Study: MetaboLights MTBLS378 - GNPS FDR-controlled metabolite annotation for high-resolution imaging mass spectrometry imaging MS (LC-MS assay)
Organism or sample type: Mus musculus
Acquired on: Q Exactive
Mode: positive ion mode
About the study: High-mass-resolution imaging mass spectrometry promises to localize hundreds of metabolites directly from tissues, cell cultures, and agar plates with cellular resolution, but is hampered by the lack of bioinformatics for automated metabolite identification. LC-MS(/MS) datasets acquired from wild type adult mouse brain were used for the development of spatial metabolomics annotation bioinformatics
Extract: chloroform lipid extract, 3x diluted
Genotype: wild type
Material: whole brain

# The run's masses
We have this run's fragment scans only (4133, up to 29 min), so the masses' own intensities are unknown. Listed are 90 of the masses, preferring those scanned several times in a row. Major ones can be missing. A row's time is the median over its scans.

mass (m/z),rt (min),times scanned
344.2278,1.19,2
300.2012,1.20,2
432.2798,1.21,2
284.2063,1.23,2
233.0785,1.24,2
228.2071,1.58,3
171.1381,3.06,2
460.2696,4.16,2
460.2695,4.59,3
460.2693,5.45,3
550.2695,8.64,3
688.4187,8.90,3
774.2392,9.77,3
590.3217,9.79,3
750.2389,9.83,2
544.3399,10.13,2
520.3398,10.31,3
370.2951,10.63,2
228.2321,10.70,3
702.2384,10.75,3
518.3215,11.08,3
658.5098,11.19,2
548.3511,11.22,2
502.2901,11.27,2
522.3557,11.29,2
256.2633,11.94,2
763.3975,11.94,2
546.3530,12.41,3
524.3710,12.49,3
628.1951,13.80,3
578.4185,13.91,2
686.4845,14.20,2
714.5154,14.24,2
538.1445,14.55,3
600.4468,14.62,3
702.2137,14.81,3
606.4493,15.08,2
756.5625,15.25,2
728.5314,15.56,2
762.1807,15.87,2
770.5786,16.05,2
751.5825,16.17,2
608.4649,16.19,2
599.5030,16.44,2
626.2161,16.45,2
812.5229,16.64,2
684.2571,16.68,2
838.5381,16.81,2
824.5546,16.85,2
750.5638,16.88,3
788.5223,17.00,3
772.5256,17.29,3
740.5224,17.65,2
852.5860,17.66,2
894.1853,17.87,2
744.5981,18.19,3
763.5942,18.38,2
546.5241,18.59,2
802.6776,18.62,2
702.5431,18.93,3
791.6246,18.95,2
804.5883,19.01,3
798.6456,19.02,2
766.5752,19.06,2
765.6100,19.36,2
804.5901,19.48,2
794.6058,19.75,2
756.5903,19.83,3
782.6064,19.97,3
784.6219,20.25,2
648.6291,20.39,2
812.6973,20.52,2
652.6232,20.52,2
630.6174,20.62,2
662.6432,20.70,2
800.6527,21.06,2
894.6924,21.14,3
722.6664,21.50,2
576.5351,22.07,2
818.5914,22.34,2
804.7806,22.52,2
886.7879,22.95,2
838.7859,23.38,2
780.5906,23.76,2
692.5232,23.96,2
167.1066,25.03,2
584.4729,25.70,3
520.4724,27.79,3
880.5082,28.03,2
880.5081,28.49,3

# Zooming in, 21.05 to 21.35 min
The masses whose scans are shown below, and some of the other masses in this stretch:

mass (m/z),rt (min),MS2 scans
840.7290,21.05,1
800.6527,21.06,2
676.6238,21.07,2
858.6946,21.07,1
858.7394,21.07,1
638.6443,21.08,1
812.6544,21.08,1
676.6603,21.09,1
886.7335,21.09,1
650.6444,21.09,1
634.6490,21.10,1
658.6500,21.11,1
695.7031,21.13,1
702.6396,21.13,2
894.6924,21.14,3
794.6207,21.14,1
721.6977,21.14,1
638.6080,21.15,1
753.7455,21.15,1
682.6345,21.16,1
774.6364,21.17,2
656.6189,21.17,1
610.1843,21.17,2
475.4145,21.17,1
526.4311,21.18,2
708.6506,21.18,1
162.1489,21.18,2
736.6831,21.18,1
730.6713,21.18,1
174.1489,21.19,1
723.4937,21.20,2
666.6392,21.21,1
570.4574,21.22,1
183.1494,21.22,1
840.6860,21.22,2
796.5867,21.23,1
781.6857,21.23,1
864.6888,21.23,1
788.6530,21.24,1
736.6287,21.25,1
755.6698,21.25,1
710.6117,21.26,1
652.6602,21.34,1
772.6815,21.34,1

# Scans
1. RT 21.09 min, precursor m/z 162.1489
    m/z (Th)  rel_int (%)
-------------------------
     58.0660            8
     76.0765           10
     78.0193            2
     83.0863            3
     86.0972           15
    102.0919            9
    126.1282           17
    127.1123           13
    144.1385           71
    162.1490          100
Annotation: Composition C8H20NO2+; not identified further.
Annotated peaks:
  m/z 58.0660 C3H8N+ loss of C5H12O2
  m/z 76.0765 C3H10NO+ loss of C5H10O
  m/z 86.0972 C5H12N+ loss of C3H8O2
  m/z 102.0919 C5H12NO+ loss of C3H8O
  m/z 126.1282 C8H16N+ loss of 2 H2O
  m/z 127.1123 C8H15O+ loss of H2O + NH3
  m/z 144.1385 C8H18NO+ loss of H2O
  m/z 162.1490 precursor

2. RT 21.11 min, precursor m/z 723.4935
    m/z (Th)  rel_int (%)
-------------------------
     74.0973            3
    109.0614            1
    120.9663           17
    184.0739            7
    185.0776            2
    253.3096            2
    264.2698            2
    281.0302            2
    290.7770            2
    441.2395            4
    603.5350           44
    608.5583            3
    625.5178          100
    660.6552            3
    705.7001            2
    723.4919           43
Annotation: Ion C39H73NaO8P+, likely [M+Na]+ of C39H73O8P; structure open. Class: Glycerophospholipids.
Annotated peaks:
  m/z 603.5350 C37H72NaO4+ loss of C2HO4P
  m/z 625.5178 C39H70NaO4+ loss of H3PO4
  m/z 723.4919 precursor

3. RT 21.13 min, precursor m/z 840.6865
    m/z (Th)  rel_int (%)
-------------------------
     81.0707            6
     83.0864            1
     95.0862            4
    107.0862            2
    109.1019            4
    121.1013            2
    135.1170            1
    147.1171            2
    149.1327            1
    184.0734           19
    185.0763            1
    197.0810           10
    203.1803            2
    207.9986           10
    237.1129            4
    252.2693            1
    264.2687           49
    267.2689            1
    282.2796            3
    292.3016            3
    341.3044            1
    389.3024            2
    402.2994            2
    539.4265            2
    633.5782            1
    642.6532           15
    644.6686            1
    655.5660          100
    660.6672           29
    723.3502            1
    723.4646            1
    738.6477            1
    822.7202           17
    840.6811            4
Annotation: Ion formula probably C49H95NO7P+. This ion alone may not settle the call.
Annotated peaks:
  m/z 81.0707 C6H9+
  m/z 95.0862 C7H11+
  m/z 197.0810 C10H13O4+
  m/z 237.1129 C13H17O4+
  m/z 264.2687 C18H34N+
  m/z 642.6532 C44H84NO+ loss of C5H11O6P
  m/z 660.6672 C44H86NO2+ loss of C5H9O5P
  m/z 840.6811 precursor

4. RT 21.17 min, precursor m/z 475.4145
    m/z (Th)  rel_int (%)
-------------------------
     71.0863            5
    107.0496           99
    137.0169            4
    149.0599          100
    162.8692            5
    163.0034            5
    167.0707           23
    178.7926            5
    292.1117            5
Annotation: [M+H]+ of C31H54O3; probably octadecyl 3-(3-tert-butyl-4-hydroxyphenyl)propanoate, CCCCCCCCCCCCCCCCCCOC(=O)CCc1ccc(O)c(C(C)(C)C)c1 or a near isomer. Class: Fatty Acyls.
Annotated peaks:
  m/z 71.0863 C5H11+
  m/z 107.0496 C7H7O+
  m/z 149.0599 C9H9O2+
  m/z 167.0707 C9H11O3+

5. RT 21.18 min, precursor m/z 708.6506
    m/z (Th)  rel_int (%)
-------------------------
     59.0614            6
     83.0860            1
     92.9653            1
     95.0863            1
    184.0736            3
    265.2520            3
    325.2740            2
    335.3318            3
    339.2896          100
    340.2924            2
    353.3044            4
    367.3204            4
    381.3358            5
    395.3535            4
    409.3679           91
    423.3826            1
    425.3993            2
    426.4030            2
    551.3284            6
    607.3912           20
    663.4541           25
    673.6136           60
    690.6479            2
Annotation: The fragments point to diacylglycerol: DG 18:1_23:1, C44H82O5, [M+NH4]+.
Annotated peaks:
  m/z 339.2896 C21H39O3+
  m/z 367.3204 C23H43O3+
  m/z 381.3358 C24H45O3+
  m/z 409.3679 C26H49O3+
  m/z 673.6136 C44H81O4+ loss of H2O + NH3

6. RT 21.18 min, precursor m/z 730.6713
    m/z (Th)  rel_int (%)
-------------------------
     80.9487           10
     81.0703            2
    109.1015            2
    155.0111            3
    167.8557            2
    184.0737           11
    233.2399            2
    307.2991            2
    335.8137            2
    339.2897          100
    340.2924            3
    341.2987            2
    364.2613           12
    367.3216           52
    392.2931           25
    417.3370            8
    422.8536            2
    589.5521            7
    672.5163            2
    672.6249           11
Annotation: Ranked ion formulas (unconfirmed): C47H88NO4+, score 0.79. Under C47H88NO4+: fragment formulas: 417.3370 C27H45O3+, 367.3216 C23H43O3+, 339.2897 C21H39O3+. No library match.

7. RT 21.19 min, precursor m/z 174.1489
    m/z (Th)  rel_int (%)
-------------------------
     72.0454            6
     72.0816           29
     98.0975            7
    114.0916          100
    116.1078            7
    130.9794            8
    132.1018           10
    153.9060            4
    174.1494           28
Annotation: Ion C9H20NO2+, likely [M+H]+ of C9H19NO2; structure open.
Annotated peaks:
  m/z 72.0454 C3H6NO+ loss of C6H14O
  m/z 72.0816 C4H10N+ loss of C5H10O2
  m/z 98.0975 C6H12N+ loss of C3H8O2
  m/z 114.0916 C6H12NO+ loss of C3H8O
  m/z 116.1078 C6H14NO+ loss of C3H6O
  m/z 132.1018 C6H14NO2+ loss of C3H6
  m/z 174.1494 precursor
Candidates for C9H19NO2 [M+H]+, with the chance of each:
  CC(=O)CC(C)NC(C)(C)CO (in silico) (14%)
  none of these (86%)

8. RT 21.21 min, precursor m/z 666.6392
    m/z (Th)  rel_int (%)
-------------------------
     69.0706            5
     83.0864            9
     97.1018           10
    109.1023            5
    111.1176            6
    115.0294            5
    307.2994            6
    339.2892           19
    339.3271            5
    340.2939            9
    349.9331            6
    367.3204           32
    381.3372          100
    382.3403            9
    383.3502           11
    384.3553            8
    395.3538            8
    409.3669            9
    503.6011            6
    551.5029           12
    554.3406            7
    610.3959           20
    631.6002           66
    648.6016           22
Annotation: Ion C42H84NO4+, likely [M+NH4]+ of C42H80O4; structure open. Class: Glycerolipids.
Annotated peaks:
  m/z 69.0706 C5H9+
  m/z 83.0864 C6H11+
  m/z 97.1018 C7H13+
  m/z 111.1176 C8H15+
  m/z 307.2994 C21H39O+
  m/z 339.2892 C21H39O3+
  m/z 339.3271 C22H43O2+
  m/z 367.3204 C23H43O3+
  m/z 381.3372 C24H45O3+
  m/z 395.3538 C25H47O3+
  m/z 409.3669 C26H49O3+
  m/z 551.5029 C35H67O4+ loss of C7H17N
  m/z 631.6002 C42H79O3+ loss of H2O + NH3

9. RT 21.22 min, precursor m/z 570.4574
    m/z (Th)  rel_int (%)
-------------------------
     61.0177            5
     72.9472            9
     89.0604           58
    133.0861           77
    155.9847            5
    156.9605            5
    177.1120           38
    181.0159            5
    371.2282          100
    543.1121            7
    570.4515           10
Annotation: Ion C29H64NO9+, likely [M+NH4]+ of C29H60O9; structure open.
Annotated peaks:
  m/z 89.0604 C4H9O2+
  m/z 133.0861 C6H13O3+
  m/z 177.1120 C8H17O4+
  m/z 371.2282 C16H35O9+ loss of C13H29N
  m/z 570.4515 precursor
Candidates for C29H60O9 [M+NH4]+, with the chance of each:
  CCCCCCCCCCCC(C)OCCOCCOCCOCCOCCOCCOCCOCCO (23%)
  CCCCCCCCCCCCCOCCOCCOCCOCCOCCOCCOCCOCCO (6%)
  CCCCCCC(CCCCCC)OCCOCCOCCOCCOCCOCCOCCOCCO (in silico) (3%)
  none of these (68%)

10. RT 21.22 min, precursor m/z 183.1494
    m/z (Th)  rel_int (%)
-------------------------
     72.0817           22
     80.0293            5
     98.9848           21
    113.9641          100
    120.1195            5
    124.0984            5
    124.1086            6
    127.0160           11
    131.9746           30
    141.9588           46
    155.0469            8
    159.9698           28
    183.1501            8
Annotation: Reads as inorganic or metal-containing ion.

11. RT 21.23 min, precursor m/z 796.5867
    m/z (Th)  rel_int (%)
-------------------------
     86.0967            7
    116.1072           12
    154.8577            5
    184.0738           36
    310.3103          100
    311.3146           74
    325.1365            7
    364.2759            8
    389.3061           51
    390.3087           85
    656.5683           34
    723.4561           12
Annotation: Ion C45H83NO8P+, likely [M+H]+ of C45H82NO8P; structure open. Class: Glycerophospholipids.
Annotated peaks:
  m/z 86.0967 C5H12N+
  m/z 116.1072 C6H14NO+
  m/z 310.3103 C20H40NO+
  m/z 389.3061 C25H41O3+
Candidates for C45H82NO8P [M+H]+, with the chance of each:
  CCCCCC=CCC=CCC=CCC=CCCCCCC(=O)OCC(O)COP(=O)(O)OCCNC(=O)CCCCCCCCCCCCCCCCC (29%)
  none of these (71%)

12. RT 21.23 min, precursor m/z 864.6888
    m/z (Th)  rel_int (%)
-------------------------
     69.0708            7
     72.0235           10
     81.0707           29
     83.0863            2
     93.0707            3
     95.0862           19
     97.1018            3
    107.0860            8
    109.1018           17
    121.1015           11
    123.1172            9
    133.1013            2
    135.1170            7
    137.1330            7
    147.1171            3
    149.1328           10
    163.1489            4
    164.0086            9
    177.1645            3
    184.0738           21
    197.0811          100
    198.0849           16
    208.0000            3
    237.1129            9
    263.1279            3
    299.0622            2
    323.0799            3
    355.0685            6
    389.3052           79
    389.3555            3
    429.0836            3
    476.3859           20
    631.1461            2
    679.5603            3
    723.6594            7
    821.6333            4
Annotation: Low-mass fragments fit 149.1328 C11H17+, 137.1330 C10H17+, 135.1170 C10H15+, 123.1172 C9H15+, 121.1015 C9H13+, 109.1018 C8H13+, 107.0860 C8H11+, 95.0862 C7H11+, 81.0707 C6H9+. No formula scored well. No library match.

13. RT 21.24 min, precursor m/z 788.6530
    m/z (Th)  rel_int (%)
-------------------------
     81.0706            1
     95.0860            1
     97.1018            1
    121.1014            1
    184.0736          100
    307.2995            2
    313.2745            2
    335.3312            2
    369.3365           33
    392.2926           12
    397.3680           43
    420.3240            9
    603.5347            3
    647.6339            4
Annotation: ether phosphatidylcholine; PC O-37:1; C45H90NO7P; [M+H]+. Sum composition; the individual chains are not resolved.
Annotated peaks:
  m/z 369.3365 C23H45O3+
  m/z 392.2926 C20H43NO4P+
  m/z 397.3680 C25H49O3+
  m/z 420.3240 C22H47NO4P+
  m/z 647.6339 C43H83O3+ loss of C2H8NO4P

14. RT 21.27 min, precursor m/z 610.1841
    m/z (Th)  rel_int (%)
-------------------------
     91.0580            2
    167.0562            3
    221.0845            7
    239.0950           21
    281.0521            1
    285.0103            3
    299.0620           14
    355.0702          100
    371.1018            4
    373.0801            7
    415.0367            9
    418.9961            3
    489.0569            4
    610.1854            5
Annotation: Reads as siloxane background ion.

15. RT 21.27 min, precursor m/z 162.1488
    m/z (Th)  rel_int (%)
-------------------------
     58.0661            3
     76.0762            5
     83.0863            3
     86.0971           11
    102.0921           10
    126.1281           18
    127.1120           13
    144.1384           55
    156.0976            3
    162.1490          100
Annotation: Composition C8H20NO2+; not identified further.
Annotated peaks:
  m/z 58.0661 C3H8N+ loss of C5H12O2
  m/z 76.0762 C3H10NO+ loss of C5H10O
  m/z 83.0863 C6H11+
  m/z 86.0971 C5H12N+ loss of C3H8O2
  m/z 102.0921 C5H12NO+ loss of C3H8O
  m/z 126.1281 C8H16N+ loss of 2 H2O
  m/z 127.1120 C8H15O+ loss of H2O + NH3
  m/z 144.1384 C8H18NO+ loss of H2O
  m/z 162.1490 precursor

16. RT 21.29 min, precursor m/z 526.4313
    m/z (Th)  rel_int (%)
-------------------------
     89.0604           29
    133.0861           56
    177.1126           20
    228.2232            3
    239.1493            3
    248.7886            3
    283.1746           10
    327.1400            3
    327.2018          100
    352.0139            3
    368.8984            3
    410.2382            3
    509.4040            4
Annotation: Ion C27H60NO8+, likely [M+NH4]+ of C27H56O8; structure open. Class: Organooxygen compounds.
Annotated peaks:
  m/z 283.1746 C12H27O7+
  m/z 327.2018 C14H31O8+ loss of C13H29N
  m/z 509.4040 C27H57O8+ loss of NH3

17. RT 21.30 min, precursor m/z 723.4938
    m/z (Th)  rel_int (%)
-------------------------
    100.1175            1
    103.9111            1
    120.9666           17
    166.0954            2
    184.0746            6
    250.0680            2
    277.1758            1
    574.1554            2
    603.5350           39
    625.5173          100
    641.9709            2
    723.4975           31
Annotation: Ion C39H73NaO8P+, likely [M+Na]+ of C39H73O8P; structure open. Class: Glycerophospholipids.
Annotated peaks:
  m/z 603.5350 C37H72NaO4+ loss of C2HO4P
  m/z 625.5173 C39H70NaO4+ loss of H3PO4
  m/z 723.4975 precursor

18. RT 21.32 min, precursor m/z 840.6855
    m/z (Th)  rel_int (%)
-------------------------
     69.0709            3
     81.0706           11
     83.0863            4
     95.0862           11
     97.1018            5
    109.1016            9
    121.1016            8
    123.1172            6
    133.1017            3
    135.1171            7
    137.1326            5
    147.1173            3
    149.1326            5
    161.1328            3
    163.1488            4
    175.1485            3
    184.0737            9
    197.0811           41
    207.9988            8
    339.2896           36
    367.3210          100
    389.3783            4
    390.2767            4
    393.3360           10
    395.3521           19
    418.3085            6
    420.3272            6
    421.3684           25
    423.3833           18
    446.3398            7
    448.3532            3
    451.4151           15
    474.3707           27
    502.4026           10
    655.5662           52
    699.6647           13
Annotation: Ion formula probably C49H95NO7P+. This ion alone may not settle the call.
Annotated peaks:
  m/z 81.0706 C6H9+
  m/z 95.0862 C7H11+
  m/z 97.1018 C7H13+
  m/z 109.1016 C8H13+
  m/z 121.1016 C9H13+
  m/z 123.1172 C9H15+
  m/z 135.1171 C10H15+
  m/z 137.1326 C10H17+
  m/z 149.1326 C11H17+
  m/z 197.0811 C10H13O4+
  m/z 339.2896 C21H39O3+
  m/z 367.3210 C23H43O3+
  m/z 389.3783 C27H49O+
  m/z 393.3360 C25H45O3+
  m/z 395.3521 C25H47O3+
  m/z 418.3085 C22H45NO4P+
  m/z 420.3272 C29H42NO+
  m/z 421.3684 C27H49O3+
  m/z 423.3833 C27H51O3+
  m/z 446.3398 C24H49NO4P+
  m/z 451.4151 C29H55O3+
  m/z 474.3707 C26H53NO4P+
  m/z 502.4026 C28H57NO4P+
  m/z 699.6647 C47H87O3+ loss of C2H8NO4P

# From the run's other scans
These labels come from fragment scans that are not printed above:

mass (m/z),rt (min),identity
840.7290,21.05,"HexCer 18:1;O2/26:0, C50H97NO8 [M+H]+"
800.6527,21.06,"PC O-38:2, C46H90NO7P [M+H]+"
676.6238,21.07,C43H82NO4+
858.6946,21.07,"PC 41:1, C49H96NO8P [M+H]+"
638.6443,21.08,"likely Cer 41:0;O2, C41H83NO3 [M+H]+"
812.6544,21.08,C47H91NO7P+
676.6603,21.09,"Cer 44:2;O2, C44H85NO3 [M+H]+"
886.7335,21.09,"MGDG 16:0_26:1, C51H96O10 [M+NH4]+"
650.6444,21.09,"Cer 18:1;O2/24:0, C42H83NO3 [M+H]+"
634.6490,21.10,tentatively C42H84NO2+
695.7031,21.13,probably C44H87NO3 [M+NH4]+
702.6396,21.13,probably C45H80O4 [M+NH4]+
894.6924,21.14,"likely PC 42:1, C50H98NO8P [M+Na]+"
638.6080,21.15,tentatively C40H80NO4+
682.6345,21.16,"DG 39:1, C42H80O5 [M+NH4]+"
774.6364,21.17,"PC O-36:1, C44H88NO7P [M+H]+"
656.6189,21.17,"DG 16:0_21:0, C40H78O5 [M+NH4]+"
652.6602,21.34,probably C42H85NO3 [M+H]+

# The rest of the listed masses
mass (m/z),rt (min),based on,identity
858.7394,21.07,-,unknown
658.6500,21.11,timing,probably [M+H-H2O]+ of the molecule that gives 676.6603 (Cer 44:2;O2)
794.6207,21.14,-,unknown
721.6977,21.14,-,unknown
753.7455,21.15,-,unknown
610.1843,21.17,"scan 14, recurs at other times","probably a siloxane background ion (perhaps background, or a peak's tail)"
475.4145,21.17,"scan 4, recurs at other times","likely octadecyl 3-(3-tert-butyl-4-hydroxyphenyl)propanoate or an isomer, C31H54O3 [M+H]+, usually a lab contaminant (perhaps background, or a peak's tail)"
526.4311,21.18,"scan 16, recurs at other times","probably C27H56O8 [M+NH4]+ (perhaps background, or a peak's tail)"
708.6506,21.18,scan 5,"DG 18:1_23:1, C44H82O5 [M+NH4]+"
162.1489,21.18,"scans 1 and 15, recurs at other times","C8H20NO2+ (perhaps background, or a peak's tail)"
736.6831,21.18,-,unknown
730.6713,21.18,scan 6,unknown
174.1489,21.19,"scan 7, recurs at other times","probably C9H19NO2 [M+H]+ (perhaps background, or a peak's tail)"
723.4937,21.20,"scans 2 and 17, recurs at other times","probably C39H73O8P [M+Na]+ (perhaps background, or a peak's tail)"
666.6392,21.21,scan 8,probably C42H80O4 [M+NH4]+
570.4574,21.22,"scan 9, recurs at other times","probably C29H60O9 [M+NH4]+ (perhaps background, or a peak's tail)"
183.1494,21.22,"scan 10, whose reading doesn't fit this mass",unknown
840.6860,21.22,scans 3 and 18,tentatively C49H95NO7P+
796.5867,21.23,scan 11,probably C45H82NO8P [M+H]+
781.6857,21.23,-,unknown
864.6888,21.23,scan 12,unknown
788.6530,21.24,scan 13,"PC O-37:1, C45H90NO7P [M+H]+"
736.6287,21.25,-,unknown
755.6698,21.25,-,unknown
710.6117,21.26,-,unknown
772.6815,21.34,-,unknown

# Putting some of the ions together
- At 21.09 min, 2 masses probably come from one molecule, Cer 44:2;O2 (C44H85NO3): 676.6603 [M+H]+ and 658.6500 [M+H-H2O]+.